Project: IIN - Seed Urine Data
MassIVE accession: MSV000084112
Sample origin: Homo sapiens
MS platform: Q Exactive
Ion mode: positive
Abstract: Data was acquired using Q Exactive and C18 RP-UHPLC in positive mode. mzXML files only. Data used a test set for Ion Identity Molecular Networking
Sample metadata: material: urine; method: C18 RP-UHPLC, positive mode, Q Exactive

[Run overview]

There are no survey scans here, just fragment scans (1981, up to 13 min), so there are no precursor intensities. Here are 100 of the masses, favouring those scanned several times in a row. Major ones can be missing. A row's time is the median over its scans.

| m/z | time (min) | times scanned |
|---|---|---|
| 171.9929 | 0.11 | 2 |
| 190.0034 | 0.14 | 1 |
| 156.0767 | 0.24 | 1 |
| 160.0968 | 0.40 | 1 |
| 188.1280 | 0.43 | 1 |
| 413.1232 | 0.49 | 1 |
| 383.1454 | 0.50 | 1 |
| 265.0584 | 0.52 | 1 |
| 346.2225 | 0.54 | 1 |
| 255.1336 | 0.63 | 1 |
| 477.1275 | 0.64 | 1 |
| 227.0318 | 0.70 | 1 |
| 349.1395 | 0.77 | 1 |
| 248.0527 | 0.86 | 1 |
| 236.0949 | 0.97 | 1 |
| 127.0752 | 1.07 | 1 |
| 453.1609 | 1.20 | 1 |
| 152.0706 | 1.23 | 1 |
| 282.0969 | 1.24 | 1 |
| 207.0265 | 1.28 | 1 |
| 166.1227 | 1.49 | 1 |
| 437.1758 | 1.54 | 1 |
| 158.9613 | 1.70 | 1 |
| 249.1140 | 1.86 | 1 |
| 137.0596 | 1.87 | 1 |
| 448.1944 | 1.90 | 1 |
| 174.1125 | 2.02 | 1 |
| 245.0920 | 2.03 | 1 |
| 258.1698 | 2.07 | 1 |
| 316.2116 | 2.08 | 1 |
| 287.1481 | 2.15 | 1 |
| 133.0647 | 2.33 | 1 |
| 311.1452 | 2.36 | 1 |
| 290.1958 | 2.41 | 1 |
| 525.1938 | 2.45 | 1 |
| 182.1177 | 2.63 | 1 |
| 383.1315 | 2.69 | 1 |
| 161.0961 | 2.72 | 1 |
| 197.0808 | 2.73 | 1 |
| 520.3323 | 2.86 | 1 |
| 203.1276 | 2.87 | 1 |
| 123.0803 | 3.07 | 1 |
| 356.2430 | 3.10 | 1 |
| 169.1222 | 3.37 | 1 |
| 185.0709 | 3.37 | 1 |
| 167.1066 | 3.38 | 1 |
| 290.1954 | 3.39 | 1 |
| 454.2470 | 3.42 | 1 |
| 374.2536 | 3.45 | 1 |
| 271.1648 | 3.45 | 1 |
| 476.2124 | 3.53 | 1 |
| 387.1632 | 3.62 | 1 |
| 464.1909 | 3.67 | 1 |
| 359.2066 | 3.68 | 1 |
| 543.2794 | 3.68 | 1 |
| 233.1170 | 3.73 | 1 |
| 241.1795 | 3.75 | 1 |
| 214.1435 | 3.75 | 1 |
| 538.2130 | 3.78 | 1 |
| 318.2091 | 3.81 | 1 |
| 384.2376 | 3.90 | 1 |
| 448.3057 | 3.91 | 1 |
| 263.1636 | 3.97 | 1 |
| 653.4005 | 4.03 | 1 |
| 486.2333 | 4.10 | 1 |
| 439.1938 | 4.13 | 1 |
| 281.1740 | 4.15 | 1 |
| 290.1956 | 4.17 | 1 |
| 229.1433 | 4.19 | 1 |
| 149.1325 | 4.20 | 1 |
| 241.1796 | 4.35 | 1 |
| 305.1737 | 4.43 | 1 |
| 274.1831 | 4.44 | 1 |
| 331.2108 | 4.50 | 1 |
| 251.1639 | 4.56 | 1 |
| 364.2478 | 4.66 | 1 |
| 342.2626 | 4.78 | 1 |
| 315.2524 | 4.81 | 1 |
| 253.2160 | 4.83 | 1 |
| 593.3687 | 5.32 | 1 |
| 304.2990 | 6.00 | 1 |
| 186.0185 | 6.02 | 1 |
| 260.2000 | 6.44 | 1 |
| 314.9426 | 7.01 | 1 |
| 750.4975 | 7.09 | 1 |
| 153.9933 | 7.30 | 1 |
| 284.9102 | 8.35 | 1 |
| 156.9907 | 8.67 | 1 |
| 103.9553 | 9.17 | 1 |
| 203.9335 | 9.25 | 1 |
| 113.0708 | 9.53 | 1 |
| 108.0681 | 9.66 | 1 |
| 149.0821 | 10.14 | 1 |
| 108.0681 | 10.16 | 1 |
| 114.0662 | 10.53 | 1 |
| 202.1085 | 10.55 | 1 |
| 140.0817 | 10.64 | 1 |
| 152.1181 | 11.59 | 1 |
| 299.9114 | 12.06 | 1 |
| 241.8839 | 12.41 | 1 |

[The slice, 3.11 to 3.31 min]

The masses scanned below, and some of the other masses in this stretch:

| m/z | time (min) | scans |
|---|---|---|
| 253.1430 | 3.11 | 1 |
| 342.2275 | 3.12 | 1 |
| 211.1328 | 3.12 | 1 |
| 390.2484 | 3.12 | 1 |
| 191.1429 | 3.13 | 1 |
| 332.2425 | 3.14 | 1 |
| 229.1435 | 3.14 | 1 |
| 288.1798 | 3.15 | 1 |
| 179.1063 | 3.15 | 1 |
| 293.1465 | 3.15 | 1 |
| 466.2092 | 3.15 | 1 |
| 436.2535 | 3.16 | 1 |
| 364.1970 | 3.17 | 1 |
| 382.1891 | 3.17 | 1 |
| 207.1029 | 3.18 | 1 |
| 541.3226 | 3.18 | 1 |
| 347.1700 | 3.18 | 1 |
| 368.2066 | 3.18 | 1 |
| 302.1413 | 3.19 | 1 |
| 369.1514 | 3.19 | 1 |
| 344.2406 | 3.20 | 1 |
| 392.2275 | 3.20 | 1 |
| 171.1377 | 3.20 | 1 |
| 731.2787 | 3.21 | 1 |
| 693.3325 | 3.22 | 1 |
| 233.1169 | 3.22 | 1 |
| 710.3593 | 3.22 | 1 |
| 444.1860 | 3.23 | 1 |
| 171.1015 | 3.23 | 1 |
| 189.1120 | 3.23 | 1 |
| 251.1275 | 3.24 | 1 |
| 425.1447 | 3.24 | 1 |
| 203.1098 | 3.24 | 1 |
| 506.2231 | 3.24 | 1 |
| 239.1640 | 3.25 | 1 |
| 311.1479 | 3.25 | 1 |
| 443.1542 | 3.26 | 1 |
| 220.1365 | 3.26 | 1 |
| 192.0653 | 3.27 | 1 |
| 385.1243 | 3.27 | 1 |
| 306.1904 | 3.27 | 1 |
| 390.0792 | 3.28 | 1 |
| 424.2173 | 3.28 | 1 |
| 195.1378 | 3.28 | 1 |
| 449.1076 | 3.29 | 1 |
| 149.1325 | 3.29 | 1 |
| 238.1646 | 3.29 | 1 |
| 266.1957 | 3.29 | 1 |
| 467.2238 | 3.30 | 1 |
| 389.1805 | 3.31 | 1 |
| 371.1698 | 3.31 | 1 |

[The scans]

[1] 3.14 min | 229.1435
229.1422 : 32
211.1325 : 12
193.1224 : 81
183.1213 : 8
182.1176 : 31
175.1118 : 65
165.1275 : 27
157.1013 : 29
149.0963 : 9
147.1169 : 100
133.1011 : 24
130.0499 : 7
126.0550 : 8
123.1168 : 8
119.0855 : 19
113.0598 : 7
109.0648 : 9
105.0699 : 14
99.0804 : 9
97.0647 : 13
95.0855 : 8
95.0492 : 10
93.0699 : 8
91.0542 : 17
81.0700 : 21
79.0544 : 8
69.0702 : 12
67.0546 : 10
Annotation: The ion is C12H21O4+.
Peak formulas, by exact mass:
  m/z 67.0546 C5H7+ loss of C7H14O4
  m/z 69.0702 C5H9+ loss of C7H12O4
  m/z 79.0544 C6H7+ loss of C6H14O4
  m/z 81.0700 C6H9+ loss of C6H12O4
  m/z 91.0542 C7H7+
  m/z 93.0699 C7H9+ loss of C5H12O4
  m/z 95.0492 C6H7O+ loss of C6H14O3
  m/z 95.0855 C7H11+ loss of C5H10O4
  m/z 97.0647 C6H9O+ loss of C6H12O3
  m/z 99.0804 C6H11O+ loss of C6H10O3
  m/z 105.0699 C8H9+
  m/z 109.0648 C7H9O+ loss of C5H12O3
  m/z 113.0598 C6H9O2+ loss of C6H12O2
  m/z 119.0855 C9H11+
  m/z 123.1168 C9H15+ loss of C3H6O4
  m/z 133.1011 C10H13+
  m/z 147.1169 C11H15+
  m/z 149.0963 C10H13O+
  m/z 157.1013 C12H13+
  m/z 165.1275 C11H17O+ loss of CH2O2 + H2O
  m/z 175.1118 C12H15O+ loss of 3 H2O
  m/z 193.1224 C12H17O2+ loss of 2 H2O
  m/z 211.1325 C12H19O3+ loss of H2O
  m/z 229.1422 C12H21O4+ (precursor)

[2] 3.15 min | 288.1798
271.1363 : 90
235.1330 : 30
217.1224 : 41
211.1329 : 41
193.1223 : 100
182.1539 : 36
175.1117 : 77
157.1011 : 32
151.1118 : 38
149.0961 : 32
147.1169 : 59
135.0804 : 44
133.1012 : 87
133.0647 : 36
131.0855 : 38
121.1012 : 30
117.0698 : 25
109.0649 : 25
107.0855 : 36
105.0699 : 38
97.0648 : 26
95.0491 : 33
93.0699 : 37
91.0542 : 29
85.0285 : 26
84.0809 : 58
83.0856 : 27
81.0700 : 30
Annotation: The ion is C14H26NO5+.
Peak formulas, by exact mass:
  m/z 81.0700 C6H9+
  m/z 83.0856 C6H11+
  m/z 85.0285 C4H5O2+
  m/z 91.0542 C7H7+
  m/z 93.0699 C7H9+ loss of C7H17NO5
  m/z 95.0491 C6H7O+ loss of C8H19NO4
  m/z 97.0648 C6H9O+ loss of C8H17NO4
  m/z 105.0699 C8H9+
  m/z 107.0855 C8H11+ loss of C6H15NO5
  m/z 109.0649 C7H9O+ loss of C7H17NO4
  m/z 117.0698 C9H9+
  m/z 121.1012 C9H13+ loss of C5H13NO5
  m/z 131.0855 C10H11+
  m/z 133.0647 C9H9O+
  m/z 133.1012 C10H13+
  m/z 135.0804 C9H11O+
  m/z 147.1169 C11H15+
  m/z 149.0961 C10H13O+
  m/z 151.1118 C10H15O+ loss of C4H11NO4
  m/z 157.1011 C12H13+
  m/z 175.1117 C12H15O+
  m/z 182.1539 C11H20NO+ loss of C3H6O4
  m/z 193.1223 C12H17O2+
  m/z 211.1329 C12H19O3+ loss of C2H7NO2
  m/z 217.1224 C14H17O2+
  m/z 235.1330 C14H19O3+ loss of 2 H2O + NH3

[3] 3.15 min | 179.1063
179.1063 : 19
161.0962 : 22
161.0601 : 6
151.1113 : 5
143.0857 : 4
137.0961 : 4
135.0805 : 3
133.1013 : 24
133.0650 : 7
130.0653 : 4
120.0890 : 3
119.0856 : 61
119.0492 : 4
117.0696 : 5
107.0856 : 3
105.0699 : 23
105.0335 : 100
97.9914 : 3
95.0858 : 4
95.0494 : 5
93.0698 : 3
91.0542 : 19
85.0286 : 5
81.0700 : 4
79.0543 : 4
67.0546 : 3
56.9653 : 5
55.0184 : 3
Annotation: The ion is C11H15O2+.
Peak formulas, by exact mass:
  m/z 79.0543 C6H7+ loss of C5H8O2
  m/z 85.0286 C4H5O2+ loss of C7H10
  m/z 91.0542 C7H7+ loss of C4H8O2
  m/z 95.0494 C6H7O+ loss of C5H8O
  m/z 105.0335 C7H5O+ loss of C4H10O
  m/z 105.0699 C8H9+ loss of C3H6O2
  m/z 117.0696 C9H9+ loss of C2H6O2
  m/z 119.0856 C9H11+ loss of C2H4O2
  m/z 133.0650 C9H9O+ loss of C2H6O
  m/z 133.1013 C10H13+ loss of CH2O2
  m/z 137.0961 C9H13O+ loss of C2H2O
  m/z 151.1113 C10H15O+ loss of CO
  m/z 161.0962 C11H13O+ loss of H2O
  m/z 179.1063 C11H15O2+ (precursor)

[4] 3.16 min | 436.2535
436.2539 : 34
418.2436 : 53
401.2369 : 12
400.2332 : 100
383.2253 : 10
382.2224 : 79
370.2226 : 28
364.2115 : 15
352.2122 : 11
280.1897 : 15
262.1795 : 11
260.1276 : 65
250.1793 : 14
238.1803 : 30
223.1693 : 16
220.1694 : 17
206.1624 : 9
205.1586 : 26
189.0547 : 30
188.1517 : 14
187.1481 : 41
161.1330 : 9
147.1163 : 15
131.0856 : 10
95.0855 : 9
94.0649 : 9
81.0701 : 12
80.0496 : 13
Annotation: Best ion formula, uncertain: C20H38NO9+.
Peak formulas, by exact mass:
  m/z 80.0496 C5H6N+
  m/z 81.0701 C6H9+
  m/z 94.0649 C6H8N+
  m/z 95.0855 C7H11+
  m/z 131.0856 C10H11+
  m/z 147.1163 C11H15+
  m/z 161.1330 C12H17+
  m/z 187.1481 C14H19+
  m/z 189.0547 C11H9O3+
  m/z 205.1586 C14H21O+
  m/z 220.1694 C14H22NO+
  m/z 223.1693 C14H23O2+
  m/z 238.1803 C14H24NO2+ loss of C6H14O7
  m/z 352.2122 C19H30NO5+
  m/z 364.2115 C20H30NO5+
  m/z 370.2226 C19H32NO6+
  m/z 382.2224 C20H32NO6+ loss of 3 H2O
  m/z 400.2332 C20H34NO7+ loss of 2 H2O
  m/z 418.2436 C20H36NO8+ loss of H2O
  m/z 436.2539 C20H38NO9+ (precursor)

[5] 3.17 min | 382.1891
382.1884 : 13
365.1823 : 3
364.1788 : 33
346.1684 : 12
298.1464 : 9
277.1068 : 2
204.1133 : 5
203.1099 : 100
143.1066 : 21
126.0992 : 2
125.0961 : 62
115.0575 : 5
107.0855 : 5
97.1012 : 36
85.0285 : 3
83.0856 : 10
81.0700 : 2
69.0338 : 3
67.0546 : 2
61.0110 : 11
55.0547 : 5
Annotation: Best ion formula, uncertain: C16H32NO7S+.
Peak formulas, by exact mass:
  m/z 55.0547 C4H7+
  m/z 61.0110 C2H5S+
  m/z 83.0856 C6H11+
  m/z 97.1012 C7H13+
  m/z 107.0855 C8H11+
  m/z 115.0575 C6H11S+
  m/z 125.0961 C8H13O+
  m/z 143.1066 C8H15O2+
  m/z 203.1099 C10H19O2S+ loss of C6H13NO5
  m/z 298.1464 C15H24NO3S+
  m/z 346.1684 C16H28NO5S+ loss of 2 H2O
  m/z 364.1788 C16H30NO6S+ loss of H2O
  m/z 382.1884 C16H32NO7S+ (precursor)

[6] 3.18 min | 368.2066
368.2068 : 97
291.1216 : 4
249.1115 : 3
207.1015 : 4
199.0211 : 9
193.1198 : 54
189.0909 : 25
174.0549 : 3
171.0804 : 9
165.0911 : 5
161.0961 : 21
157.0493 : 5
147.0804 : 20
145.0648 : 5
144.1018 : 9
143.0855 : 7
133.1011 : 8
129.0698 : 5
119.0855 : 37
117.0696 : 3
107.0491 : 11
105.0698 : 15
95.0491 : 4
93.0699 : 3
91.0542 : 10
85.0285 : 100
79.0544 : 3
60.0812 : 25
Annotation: The ion is C19H30NO6+. Class: Fatty Acyls.
Peak formulas, by exact mass:
  m/z 60.0812 C3H10N+
  m/z 85.0285 C4H5O2+
  m/z 91.0542 C7H7+
  m/z 95.0491 C6H7O+
  m/z 105.0698 C8H9+
  m/z 107.0491 C7H7O+
  m/z 119.0855 C9H11+
  m/z 129.0698 C10H9+
  m/z 133.1011 C10H13+
  m/z 143.0855 C11H11+
  m/z 144.1018 C7H14NO2+
  m/z 145.0648 C10H9O+
  m/z 147.0804 C10H11O+
  m/z 157.0493 C7H9O4+
  m/z 161.0961 C11H13O+
  m/z 165.0911 C10H13O2+
  m/z 171.0804 C12H11O+
  m/z 189.0909 C12H13O2+ loss of C7H17NO4
  m/z 207.1015 C12H15O3+ loss of C7H15NO3
  m/z 368.2068 C19H30NO6+ (precursor)

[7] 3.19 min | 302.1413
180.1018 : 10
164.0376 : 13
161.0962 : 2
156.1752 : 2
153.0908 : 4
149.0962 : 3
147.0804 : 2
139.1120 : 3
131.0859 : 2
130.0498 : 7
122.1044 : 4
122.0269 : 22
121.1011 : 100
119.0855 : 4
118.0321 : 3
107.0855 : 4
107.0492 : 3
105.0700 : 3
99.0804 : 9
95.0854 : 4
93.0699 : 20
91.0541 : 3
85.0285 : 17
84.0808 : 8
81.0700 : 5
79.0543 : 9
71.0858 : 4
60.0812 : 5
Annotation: C14H24NO4S+; most likely C14H23NO4S as [M+H]+. No structure assigned. Class: Carboxylic acids and derivatives.
Peak formulas, by exact mass:
  m/z 60.0812 C3H10N+
  m/z 79.0543 C6H7+
  m/z 81.0700 C6H9+
  m/z 84.0808 C5H10N+
  m/z 85.0285 C4H5O2+
  m/z 93.0699 C7H9+
  m/z 95.0854 C7H11+
  m/z 99.0804 C6H11O+
  m/z 107.0855 C8H11+ loss of C6H13NO4S
  m/z 121.1011 C9H13+ loss of C5H11NO4S
  m/z 122.0269 C3H8NO2S+ loss of C11H16O2
  m/z 130.0498 C5H8NO3+ loss of C9H16OS
  m/z 164.0376 C5H10NO3S+ loss of C9H14O
  m/z 180.1018 C10H14NO2+ loss of C4H10O2S

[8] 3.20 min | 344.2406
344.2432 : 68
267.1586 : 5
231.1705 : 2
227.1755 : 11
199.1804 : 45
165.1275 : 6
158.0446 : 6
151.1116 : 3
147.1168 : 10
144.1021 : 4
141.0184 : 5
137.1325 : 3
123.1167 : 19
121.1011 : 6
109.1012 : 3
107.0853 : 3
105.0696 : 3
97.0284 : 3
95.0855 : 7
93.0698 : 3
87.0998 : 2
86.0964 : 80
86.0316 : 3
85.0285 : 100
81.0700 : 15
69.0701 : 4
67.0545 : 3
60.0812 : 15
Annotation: Low-mass fragments fit 147.1168 C11H15+, 141.0184 C6H5O4+, 123.1167 C9H15+, 121.1011 C9H13+, 95.0855 C7H11+, 86.0964 C5H12N+, 85.0285 C4H5O2+, 81.0700 C6H9+, 60.0812 C3H10N+. Commonly read as 86.0964 (leucine or isoleucine immonium), 85.0285 (the acylcarnitine marker), though other structures fit. No confident formula. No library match.

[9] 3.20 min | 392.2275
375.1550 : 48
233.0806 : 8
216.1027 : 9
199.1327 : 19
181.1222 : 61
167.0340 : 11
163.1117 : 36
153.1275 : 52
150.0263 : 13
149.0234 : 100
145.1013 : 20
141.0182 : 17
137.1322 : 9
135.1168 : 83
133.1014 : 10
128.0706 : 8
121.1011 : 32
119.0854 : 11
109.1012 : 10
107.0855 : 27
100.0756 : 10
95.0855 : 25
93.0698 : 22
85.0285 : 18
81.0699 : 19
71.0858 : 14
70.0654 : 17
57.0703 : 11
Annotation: C18H34NO8+; most likely C18H30O8 as [M+NH4]+. No structure assigned.
Peak formulas, by exact mass:
  m/z 57.0703 C4H9+
  m/z 71.0858 C5H11+
  m/z 81.0699 C6H9+
  m/z 85.0285 C4H5O2+
  m/z 93.0698 C7H9+
  m/z 95.0855 C7H11+
  m/z 107.0855 C8H11+
  m/z 109.1012 C8H13+
  m/z 119.0854 C9H11+
  m/z 121.1011 C9H13+
  m/z 133.1014 C10H13+
  m/z 135.1168 C10H15+
  m/z 137.1322 C10H17+
  m/z 141.0182 C6H5O4+
  m/z 145.1013 C11H13+
  m/z 149.0234 C8H5O3+
  m/z 153.1275 C10H17O+
  m/z 163.1117 C11H15O+
  m/z 167.0340 C8H7O4+
  m/z 181.1222 C11H17O2+
  m/z 199.1327 C11H19O3+ loss of C7H15NO5

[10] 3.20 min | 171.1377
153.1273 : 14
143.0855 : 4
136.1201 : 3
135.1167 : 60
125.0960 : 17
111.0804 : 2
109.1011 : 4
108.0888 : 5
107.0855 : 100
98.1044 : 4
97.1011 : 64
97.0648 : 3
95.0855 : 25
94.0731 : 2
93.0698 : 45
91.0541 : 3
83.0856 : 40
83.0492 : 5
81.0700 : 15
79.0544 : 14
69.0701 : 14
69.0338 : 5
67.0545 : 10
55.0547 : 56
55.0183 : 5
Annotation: The ion is C10H19O2+.
Peak formulas, by exact mass:
  m/z 55.0183 C3H3O+ loss of C7H16O
  m/z 55.0547 C4H7+ loss of C6H12O2
  m/z 67.0545 C5H7+ loss of C5H12O2
  m/z 69.0338 C4H5O+ loss of C6H14O
  m/z 69.0701 C5H9+ loss of C5H10O2
  m/z 79.0544 C6H7+
  m/z 81.0700 C6H9+ loss of C4H10O2
  m/z 83.0492 C5H7O+ loss of C5H12O
  m/z 83.0856 C6H11+ loss of C4H8O2
  m/z 93.0698 C7H9+
  m/z 95.0855 C7H11+ loss of C3H8O2
  m/z 97.1011 C7H13+ loss of C3H6O2
  m/z 107.0855 C8H11+
  m/z 125.0960 C8H13O+ loss of C2H6O
  m/z 135.1167 C10H15+ loss of 2 H2O
  m/z 153.1273 C10H17O+ loss of H2O

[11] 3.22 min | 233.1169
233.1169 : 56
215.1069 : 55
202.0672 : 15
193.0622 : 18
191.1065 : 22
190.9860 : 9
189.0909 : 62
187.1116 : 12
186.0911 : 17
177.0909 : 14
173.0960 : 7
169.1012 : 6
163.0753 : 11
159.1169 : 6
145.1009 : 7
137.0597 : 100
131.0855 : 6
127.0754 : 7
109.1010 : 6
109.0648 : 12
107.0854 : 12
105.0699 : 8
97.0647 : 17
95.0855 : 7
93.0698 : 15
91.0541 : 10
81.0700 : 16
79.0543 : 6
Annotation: The ion is C14H17O3+.
Peak formulas, by exact mass:
  m/z 79.0543 C6H7+ loss of C8H10O3
  m/z 81.0700 C6H9+ loss of C8H8O3
  m/z 91.0541 C7H7+ loss of C7H10O3
  m/z 93.0698 C7H9+ loss of C7H8O3
  m/z 95.0855 C7H11+ loss of C7H6O3
  m/z 97.0647 C6H9O+ loss of C8H8O2
  m/z 105.0699 C8H9+ loss of C6H8O3
  m/z 107.0854 C8H11+ loss of C6H6O3
  m/z 109.0648 C7H9O+ loss of C7H8O2
  m/z 109.1010 C8H13+ loss of C6H4O3
  m/z 127.0754 C7H11O2+ loss of C7H6O
  m/z 131.0855 C10H11+ loss of C4H6O3
  m/z 137.0597 C8H9O2+ loss of C6H8O
  m/z 145.1009 C11H13+ loss of C3H4O3
  m/z 159.1169 C12H15+ loss of C2H2O3
  m/z 163.0753 C10H11O2+ loss of C4H6O
  m/z 169.1012 C13H13+ loss of CH2O2 + H2O
  m/z 173.0960 C12H13O+ loss of C2H4O2
  m/z 177.0909 C11H13O2+ loss of C3H4O
  m/z 187.1116 C13H15O+ loss of CH2O2
  m/z 189.0909 C12H13O2+ loss of C2H4O
  m/z 191.1065 C12H15O2+ loss of C2H2O
  m/z 215.1069 C14H15O2+ loss of H2O
  m/z 233.1169 C14H17O3+ (precursor)

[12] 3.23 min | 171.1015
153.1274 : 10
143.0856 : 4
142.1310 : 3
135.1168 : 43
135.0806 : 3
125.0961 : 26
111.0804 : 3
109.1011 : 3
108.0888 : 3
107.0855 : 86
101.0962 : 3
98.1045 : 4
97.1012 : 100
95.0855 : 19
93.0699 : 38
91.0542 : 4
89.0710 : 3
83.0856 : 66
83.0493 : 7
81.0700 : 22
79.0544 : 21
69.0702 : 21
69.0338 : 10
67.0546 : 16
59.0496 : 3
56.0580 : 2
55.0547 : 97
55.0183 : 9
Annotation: The ion is C9H15O3+. Class: Lactones.
Peak formulas, by exact mass:
  m/z 55.0183 C3H3O+ loss of C6H12O2
  m/z 55.0547 C4H7+ loss of C5H8O3
  m/z 67.0546 C5H7+ loss of C4H8O3
  m/z 69.0338 C4H5O+ loss of C5H10O2
  m/z 69.0702 C5H9+ loss of C4H6O3
  m/z 79.0544 C6H7+ loss of C3H8O3
  m/z 81.0700 C6H9+ loss of C3H6O3
  m/z 83.0493 C5H7O+ loss of C4H8O2
  m/z 83.0856 C6H11+ loss of C3H4O3
  m/z 93.0699 C7H9+ loss of C2H6O3
  m/z 95.0855 C7H11+ loss of C2H4O3
  m/z 97.1012 C7H13+ loss of C2H2O3
  m/z 107.0855 C8H11+ loss of CH2O2 + H2O
  m/z 125.0961 C8H13O+ loss of CH2O2

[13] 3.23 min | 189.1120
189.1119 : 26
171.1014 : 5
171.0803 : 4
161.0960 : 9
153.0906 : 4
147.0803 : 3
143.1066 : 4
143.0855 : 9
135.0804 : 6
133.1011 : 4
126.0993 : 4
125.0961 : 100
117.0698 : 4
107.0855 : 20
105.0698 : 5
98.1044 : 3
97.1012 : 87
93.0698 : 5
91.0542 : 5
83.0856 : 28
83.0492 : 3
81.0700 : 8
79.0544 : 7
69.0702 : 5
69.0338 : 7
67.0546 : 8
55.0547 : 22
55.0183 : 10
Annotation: [M+H]+, C9H16O4, O=C(O)CCCCCCCC(=O)O, Azelaic acid [level 2]. Belongs to Lipids and lipid-like molecules > Fatty Acyls.
Peak formulas, by exact mass:
  m/z 55.0183 C3H3O+ loss of C6H14O3
  m/z 55.0547 C4H7+ loss of C5H10O4
  m/z 67.0546 C5H7+ loss of C4H10O4
  m/z 69.0338 C4H5O+ loss of C5H12O3
  m/z 69.0702 C5H9+ loss of C4H8O4
  m/z 79.0544 C6H7+
  m/z 81.0700 C6H9+ loss of C3H8O4
  m/z 83.0492 C5H7O+ loss of C4H10O3
  m/z 83.0856 C6H11+ loss of C3H6O4
  m/z 91.0542 C7H7+
  m/z 93.0698 C7H9+
  m/z 97.1012 C7H13+ loss of C2H4O4
  m/z 107.0855 C8H11+
  m/z 117.0698 C9H9+
  m/z 125.0961 C8H13O+ loss of CH2O2 + H2O
  m/z 135.0804 C9H11O+ loss of 3 H2O
  m/z 143.1066 C8H15O2+ loss of CH2O2
  m/z 153.0906 C9H13O2+ loss of 2 H2O
  m/z 171.1014 C9H15O3+ loss of H2O
  m/z 189.1119 C9H17O4+ (precursor)

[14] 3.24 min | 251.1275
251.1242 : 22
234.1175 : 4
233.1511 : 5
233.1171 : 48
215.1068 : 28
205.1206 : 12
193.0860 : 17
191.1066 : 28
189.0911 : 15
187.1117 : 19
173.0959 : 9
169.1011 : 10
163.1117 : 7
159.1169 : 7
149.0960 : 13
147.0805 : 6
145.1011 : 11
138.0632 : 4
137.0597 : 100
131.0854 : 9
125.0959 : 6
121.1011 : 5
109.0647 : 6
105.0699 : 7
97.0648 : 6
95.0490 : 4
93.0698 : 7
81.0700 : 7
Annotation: Level 3: related to the [M+H-H2O]+ ion of artemisinin, CC1CCC2C(C)C(=O)OC3OC4(C)CCC1C32OO4, with -CH2 (-14.0157 Da). Ion formula C14H19O4+. The scaffold is a hypothesis.
Peak formulas, by exact mass:
  m/z 81.0700 C6H9+ loss of C8H10O4
  m/z 93.0698 C7H9+ loss of C7H10O4
  m/z 95.0490 C6H7O+ loss of C8H12O3
  m/z 97.0648 C6H9O+ loss of C8H10O3
  m/z 105.0699 C8H9+ loss of C6H10O4
  m/z 109.0647 C7H9O+ loss of C7H10O3
  m/z 121.1011 C9H13+ loss of C5H6O4
  m/z 131.0854 C10H11+ loss of C4H8O4
  m/z 137.0597 C8H9O2+ loss of C6H10O2
  m/z 145.1011 C11H13+ loss of C3H6O4
  m/z 147.0805 C10H11O+ loss of C4H8O3
  m/z 149.0960 C10H13O+ loss of C4H6O3
  m/z 159.1169 C12H15+ loss of C2H4O4
  m/z 163.1117 C11H15O+ loss of C3H4O3
  m/z 169.1011 C13H13+
  m/z 173.0959 C12H13O+ loss of C2H6O3
  m/z 187.1117 C13H15O+ loss of CH2O2 + H2O
  m/z 189.0911 C12H13O2+ loss of C2H6O2
  m/z 191.1066 C12H15O2+ loss of C2H4O2
  m/z 193.0860 C11H13O3+ loss of C3H6O
  m/z 215.1068 C14H15O2+ loss of 2 H2O
  m/z 233.1171 C14H17O3+ loss of H2O

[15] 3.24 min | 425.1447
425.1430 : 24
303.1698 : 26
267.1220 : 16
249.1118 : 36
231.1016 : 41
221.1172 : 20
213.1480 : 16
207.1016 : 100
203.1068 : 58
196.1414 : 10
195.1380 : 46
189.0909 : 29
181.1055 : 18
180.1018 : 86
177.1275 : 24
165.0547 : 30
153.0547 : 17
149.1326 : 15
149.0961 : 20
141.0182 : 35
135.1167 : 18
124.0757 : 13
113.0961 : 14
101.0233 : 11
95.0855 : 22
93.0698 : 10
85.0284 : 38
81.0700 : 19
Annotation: The ion is C20H25O10+.
Peak formulas, by exact mass:
  m/z 81.0700 C6H9+
  m/z 85.0284 C4H5O2+
  m/z 93.0698 C7H9+
  m/z 95.0855 C7H11+
  m/z 101.0233 C4H5O3+
  m/z 113.0961 C7H13O+
  m/z 135.1167 C10H15+
  m/z 141.0182 C6H5O4+
  m/z 149.0961 C10H13O+
  m/z 149.1326 C11H17+
  m/z 153.0547 C8H9O3+
  m/z 165.0547 C9H9O3+
  m/z 177.1275 C12H17O+
  m/z 189.0909 C12H13O2+
  m/z 195.1380 C12H19O2+
  m/z 203.1068 C13H15O2+
  m/z 207.1016 C12H15O3+
  m/z 213.1480 C12H21O3+
  m/z 221.1172 C13H17O3+
  m/z 231.1016 C14H15O3+ loss of C6H10O7
  m/z 249.1118 C14H17O4+ loss of C6H8O6
  m/z 267.1220 C14H19O5+ loss of C6H6O5
  m/z 425.1430 C20H25O10+ (precursor)

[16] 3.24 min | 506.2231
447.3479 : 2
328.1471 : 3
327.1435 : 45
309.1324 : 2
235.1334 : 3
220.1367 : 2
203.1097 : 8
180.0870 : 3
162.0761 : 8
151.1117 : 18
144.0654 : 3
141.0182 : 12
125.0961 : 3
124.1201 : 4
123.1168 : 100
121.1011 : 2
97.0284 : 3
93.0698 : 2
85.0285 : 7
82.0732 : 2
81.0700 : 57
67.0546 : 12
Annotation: Best ion formula, uncertain: C22H36NO12+.
Peak formulas, by exact mass:
  m/z 67.0546 C5H7+
  m/z 81.0700 C6H9+
  m/z 85.0285 C4H5O2+
  m/z 123.1168 C9H15+
  m/z 141.0182 C6H5O4+
  m/z 151.1117 C10H15O+
  m/z 162.0761 C6H12NO4+
  m/z 327.1435 C16H23O7+ loss of C6H13NO5

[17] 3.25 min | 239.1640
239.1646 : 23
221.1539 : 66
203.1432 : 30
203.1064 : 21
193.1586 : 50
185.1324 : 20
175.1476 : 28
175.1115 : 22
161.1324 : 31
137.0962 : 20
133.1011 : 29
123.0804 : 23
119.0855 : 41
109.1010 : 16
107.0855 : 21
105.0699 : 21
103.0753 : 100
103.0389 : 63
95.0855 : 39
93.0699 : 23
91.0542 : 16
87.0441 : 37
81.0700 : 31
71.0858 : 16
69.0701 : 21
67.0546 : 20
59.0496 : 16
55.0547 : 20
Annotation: C14H23O3+; most likely C14H22O3 as [M+H]+. No structure assigned.
Peak formulas, by exact mass:
  m/z 55.0547 C4H7+ loss of C10H16O3
  m/z 59.0496 C3H7O+ loss of C11H16O2
  m/z 67.0546 C5H7+ loss of C9H16O3
  m/z 69.0701 C5H9+ loss of C9H14O3
  m/z 71.0858 C5H11+ loss of C9H12O3
  m/z 81.0700 C6H9+ loss of C8H14O3
  m/z 87.0441 C4H7O2+ loss of C10H16O
  m/z 91.0542 C7H7+ loss of C7H16O3
  m/z 93.0699 C7H9+ loss of C7H14O3
  m/z 95.0855 C7H11+ loss of C7H12O3
  m/z 103.0389 C4H7O3+ loss of C10H16
  m/z 103.0753 C5H11O2+ loss of C9H12O
  m/z 105.0699 C8H9+ loss of C6H14O3
  m/z 107.0855 C8H11+ loss of C6H12O3
  m/z 109.1010 C8H13+ loss of C6H10O3
  m/z 119.0855 C9H11+ loss of C5H12O3
  m/z 123.0804 C8H11O+ loss of C6H12O2
  m/z 133.1011 C10H13+ loss of C4H10O3
  m/z 137.0962 C9H13O+ loss of C5H10O2
  m/z 161.1324 C12H17+ loss of C2H6O3
  m/z 175.1115 C12H15O+
  m/z 175.1476 C13H19+ loss of CH2O2 + H2O
  m/z 185.1324 C14H17+ loss of 3 H2O
  m/z 193.1586 C13H21O+ loss of CH2O2
  m/z 203.1432 C14H19O+ loss of 2 H2O
  m/z 221.1539 C14H21O2+ loss of H2O
  m/z 239.1646 C14H23O3+ (precursor)

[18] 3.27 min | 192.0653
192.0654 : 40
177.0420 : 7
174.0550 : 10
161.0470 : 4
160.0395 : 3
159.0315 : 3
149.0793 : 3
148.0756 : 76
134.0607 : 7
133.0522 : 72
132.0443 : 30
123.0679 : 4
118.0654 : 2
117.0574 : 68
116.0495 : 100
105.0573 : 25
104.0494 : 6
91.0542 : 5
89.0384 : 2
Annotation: The ion is C10H10NO3+. Class: Indoles and derivatives.
Peak formulas, by exact mass:
  m/z 91.0542 C7H7+ loss of C3H3NO3
  m/z 104.0494 C7H6N+ loss of C3H4O3
  m/z 105.0573 C7H7N+•
  m/z 116.0495 C8H6N+ loss of C2H4O3
  m/z 117.0574 C8H7N+•
  m/z 132.0443 C8H6NO+ loss of C2H4O2
  m/z 133.0522 C8H7NO+•
  m/z 134.0607 C8H8NO+ loss of C2H2O2
  m/z 148.0756 C9H10NO+ loss of CO2
  m/z 174.0550 C10H8NO2+ loss of H2O
  m/z 192.0654 C10H10NO3+ (precursor)

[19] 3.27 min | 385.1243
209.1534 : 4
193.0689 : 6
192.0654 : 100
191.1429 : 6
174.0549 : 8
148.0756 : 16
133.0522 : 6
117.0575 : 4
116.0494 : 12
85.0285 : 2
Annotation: C16H21N2O9+; most likely C16H17NO9 as [M+NH4]+. No structure assigned. Class: Organooxygen compounds.
Peak formulas, by exact mass:
  m/z 116.0494 C8H6N+
  m/z 148.0756 C9H10NO+
  m/z 174.0549 C10H8NO2+
  m/z 191.1429 C13H19O+ loss of C3H2N2O8
  m/z 192.0654 C10H10NO3+ loss of C6H11NO6
Candidates for C16H17NO9 [M+NH4]+, with the chance of each:
  COn1cc(C(=O)OC2OC(C(=O)O)C(O)C(O)C2O)c2ccccc21 (in silico): 12%
  other: 88%

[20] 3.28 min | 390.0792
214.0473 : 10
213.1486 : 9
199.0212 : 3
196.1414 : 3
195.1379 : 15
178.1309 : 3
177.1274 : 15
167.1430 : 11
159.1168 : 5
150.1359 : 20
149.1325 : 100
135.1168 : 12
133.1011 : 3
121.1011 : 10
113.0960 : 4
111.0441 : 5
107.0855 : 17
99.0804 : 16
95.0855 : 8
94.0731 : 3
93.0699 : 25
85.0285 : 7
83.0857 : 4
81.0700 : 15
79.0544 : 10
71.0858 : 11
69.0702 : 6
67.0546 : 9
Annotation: Elutes with scan 19, and together they fit one molecule, C16H17NO9, as [M+NH4]+ there and [M+Na]+ here. From this scan alone: Neutral losses: C6H8O6 to 214.0473. Candidate ion formulas, none certain: C11H21NO12P+ 0.65. If C11H21NO12P+: fragments: 214.0473 C5H13NO6P+, 135.1168 C10H15+, 121.1011 C9H13+, 111.0441 C6H7O2+, 107.0855 C8H11+, 99.0804 C6H11O+, 95.0855 C7H11+, 93.0699 C7H9+, 85.0285 C4H5O2+, 81.0700 C6H9+, 79.0544 C6H7+, 71.0858 C5H11+, 69.0702 C5H9+, 67.0546 C5H7+. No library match.

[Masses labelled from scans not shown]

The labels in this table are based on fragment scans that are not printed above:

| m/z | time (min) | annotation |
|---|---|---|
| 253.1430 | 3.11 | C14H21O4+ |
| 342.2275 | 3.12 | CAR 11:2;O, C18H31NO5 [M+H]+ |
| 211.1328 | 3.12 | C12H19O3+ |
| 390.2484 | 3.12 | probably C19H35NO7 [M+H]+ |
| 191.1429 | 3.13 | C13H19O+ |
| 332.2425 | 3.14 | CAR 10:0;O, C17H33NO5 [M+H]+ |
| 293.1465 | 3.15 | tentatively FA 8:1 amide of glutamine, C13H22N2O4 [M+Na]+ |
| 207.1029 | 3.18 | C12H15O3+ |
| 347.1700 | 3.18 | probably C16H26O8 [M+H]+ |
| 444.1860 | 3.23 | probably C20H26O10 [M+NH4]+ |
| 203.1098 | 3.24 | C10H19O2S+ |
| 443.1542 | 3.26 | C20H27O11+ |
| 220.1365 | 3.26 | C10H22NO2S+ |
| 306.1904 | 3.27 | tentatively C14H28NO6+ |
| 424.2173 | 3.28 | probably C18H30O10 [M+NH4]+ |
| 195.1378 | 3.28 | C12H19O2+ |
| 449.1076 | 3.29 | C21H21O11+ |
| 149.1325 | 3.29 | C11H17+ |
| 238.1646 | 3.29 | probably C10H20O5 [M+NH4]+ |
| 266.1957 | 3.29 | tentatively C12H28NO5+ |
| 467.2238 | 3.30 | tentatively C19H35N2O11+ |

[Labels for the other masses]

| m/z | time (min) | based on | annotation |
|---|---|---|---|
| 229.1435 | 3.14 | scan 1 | C12H21O4+ |
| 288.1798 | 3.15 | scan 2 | C14H26NO5+ |
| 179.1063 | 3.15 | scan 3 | C11H15O2+ |
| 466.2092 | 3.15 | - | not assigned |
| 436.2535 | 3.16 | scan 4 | tentatively C20H38NO9+ |
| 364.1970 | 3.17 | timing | probably [M+NH4]+ of the molecule that gives 347.1700 (C16H26O8) |
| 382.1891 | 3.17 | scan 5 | tentatively C16H32NO7S+ |
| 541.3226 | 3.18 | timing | probably [2M+H]+ of the molecule that gives 293.1465 (tentatively FA 8:1 amide of glutamine) |
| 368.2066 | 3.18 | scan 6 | C19H30NO6+ |
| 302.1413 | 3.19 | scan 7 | probably C14H23NO4S [M+H]+ |
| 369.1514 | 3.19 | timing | probably [M+Na]+ of the molecule that gives 347.1700 (C16H26O8) |
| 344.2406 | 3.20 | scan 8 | not assigned |
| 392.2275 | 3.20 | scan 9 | probably C18H30O8 [M+NH4]+ |
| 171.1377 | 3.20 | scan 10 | C10H19O2+ |
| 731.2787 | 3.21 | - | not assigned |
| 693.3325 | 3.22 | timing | probably [2M+H]+ of the molecule that gives 347.1700 (C16H26O8) |
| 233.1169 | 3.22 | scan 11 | C14H17O3+ |
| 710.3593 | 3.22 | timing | probably [2M+NH4]+ of the molecule that gives 347.1700 (C16H26O8) |
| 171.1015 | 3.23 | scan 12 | C9H15O3+ |
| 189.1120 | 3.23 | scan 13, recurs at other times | putatively Azelaic acid, C9H16O4 [M+H]+ (perhaps background, or a peak's tail) |
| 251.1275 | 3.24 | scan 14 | C14H19O4+ |
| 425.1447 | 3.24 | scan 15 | C20H25O10+ |
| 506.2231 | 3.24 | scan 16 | tentatively C22H36NO12+ |
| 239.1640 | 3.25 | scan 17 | probably C14H22O3 [M+H]+ |
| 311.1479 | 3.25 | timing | probably [M+H-2H2O]+ of the molecule that gives 347.1700 (C16H26O8) |
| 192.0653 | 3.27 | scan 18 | C10H10NO3+ |
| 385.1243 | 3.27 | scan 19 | probably C16H17NO9 [M+NH4]+ |
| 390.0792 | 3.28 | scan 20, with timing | probably [M+Na]+ of the molecule that gives 385.1243 (C16H17NO9) |
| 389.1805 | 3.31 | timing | probably [M+H-H2O]+ of the molecule that gives 424.2173 (C18H30O10) |
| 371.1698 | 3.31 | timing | probably [M+H-2H2O]+ of the molecule that gives 424.2173 (C18H30O10) |

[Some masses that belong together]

- At 3.15 min, 2 masses probably come from one molecule, tentatively FA 8:1 amide of glutamine (C13H22N2O4): 293.1465 [M+Na]+ and 541.3226 [2M+H]+.
- At 3.18 min, 6 masses probably come from one molecule, C16H26O8: 347.1700 [M+H]+, 369.1514 [M+Na]+, 364.1970 [M+NH4]+, 311.1479 [M+H-2H2O]+, 693.3325 [2M+H]+ and 710.3593 [2M+NH4]+.
- At 3.27 min, 2 masses probably come from one molecule, C16H17NO9: 385.1243 [M+NH4]+ and 390.0792 [M+Na]+.
- At 3.28 min, 3 masses probably come from one molecule, C18H30O10: 424.2173 [M+NH4]+, 389.1805 [M+H-H2O]+ and 371.1698 [M+H-2H2O]+.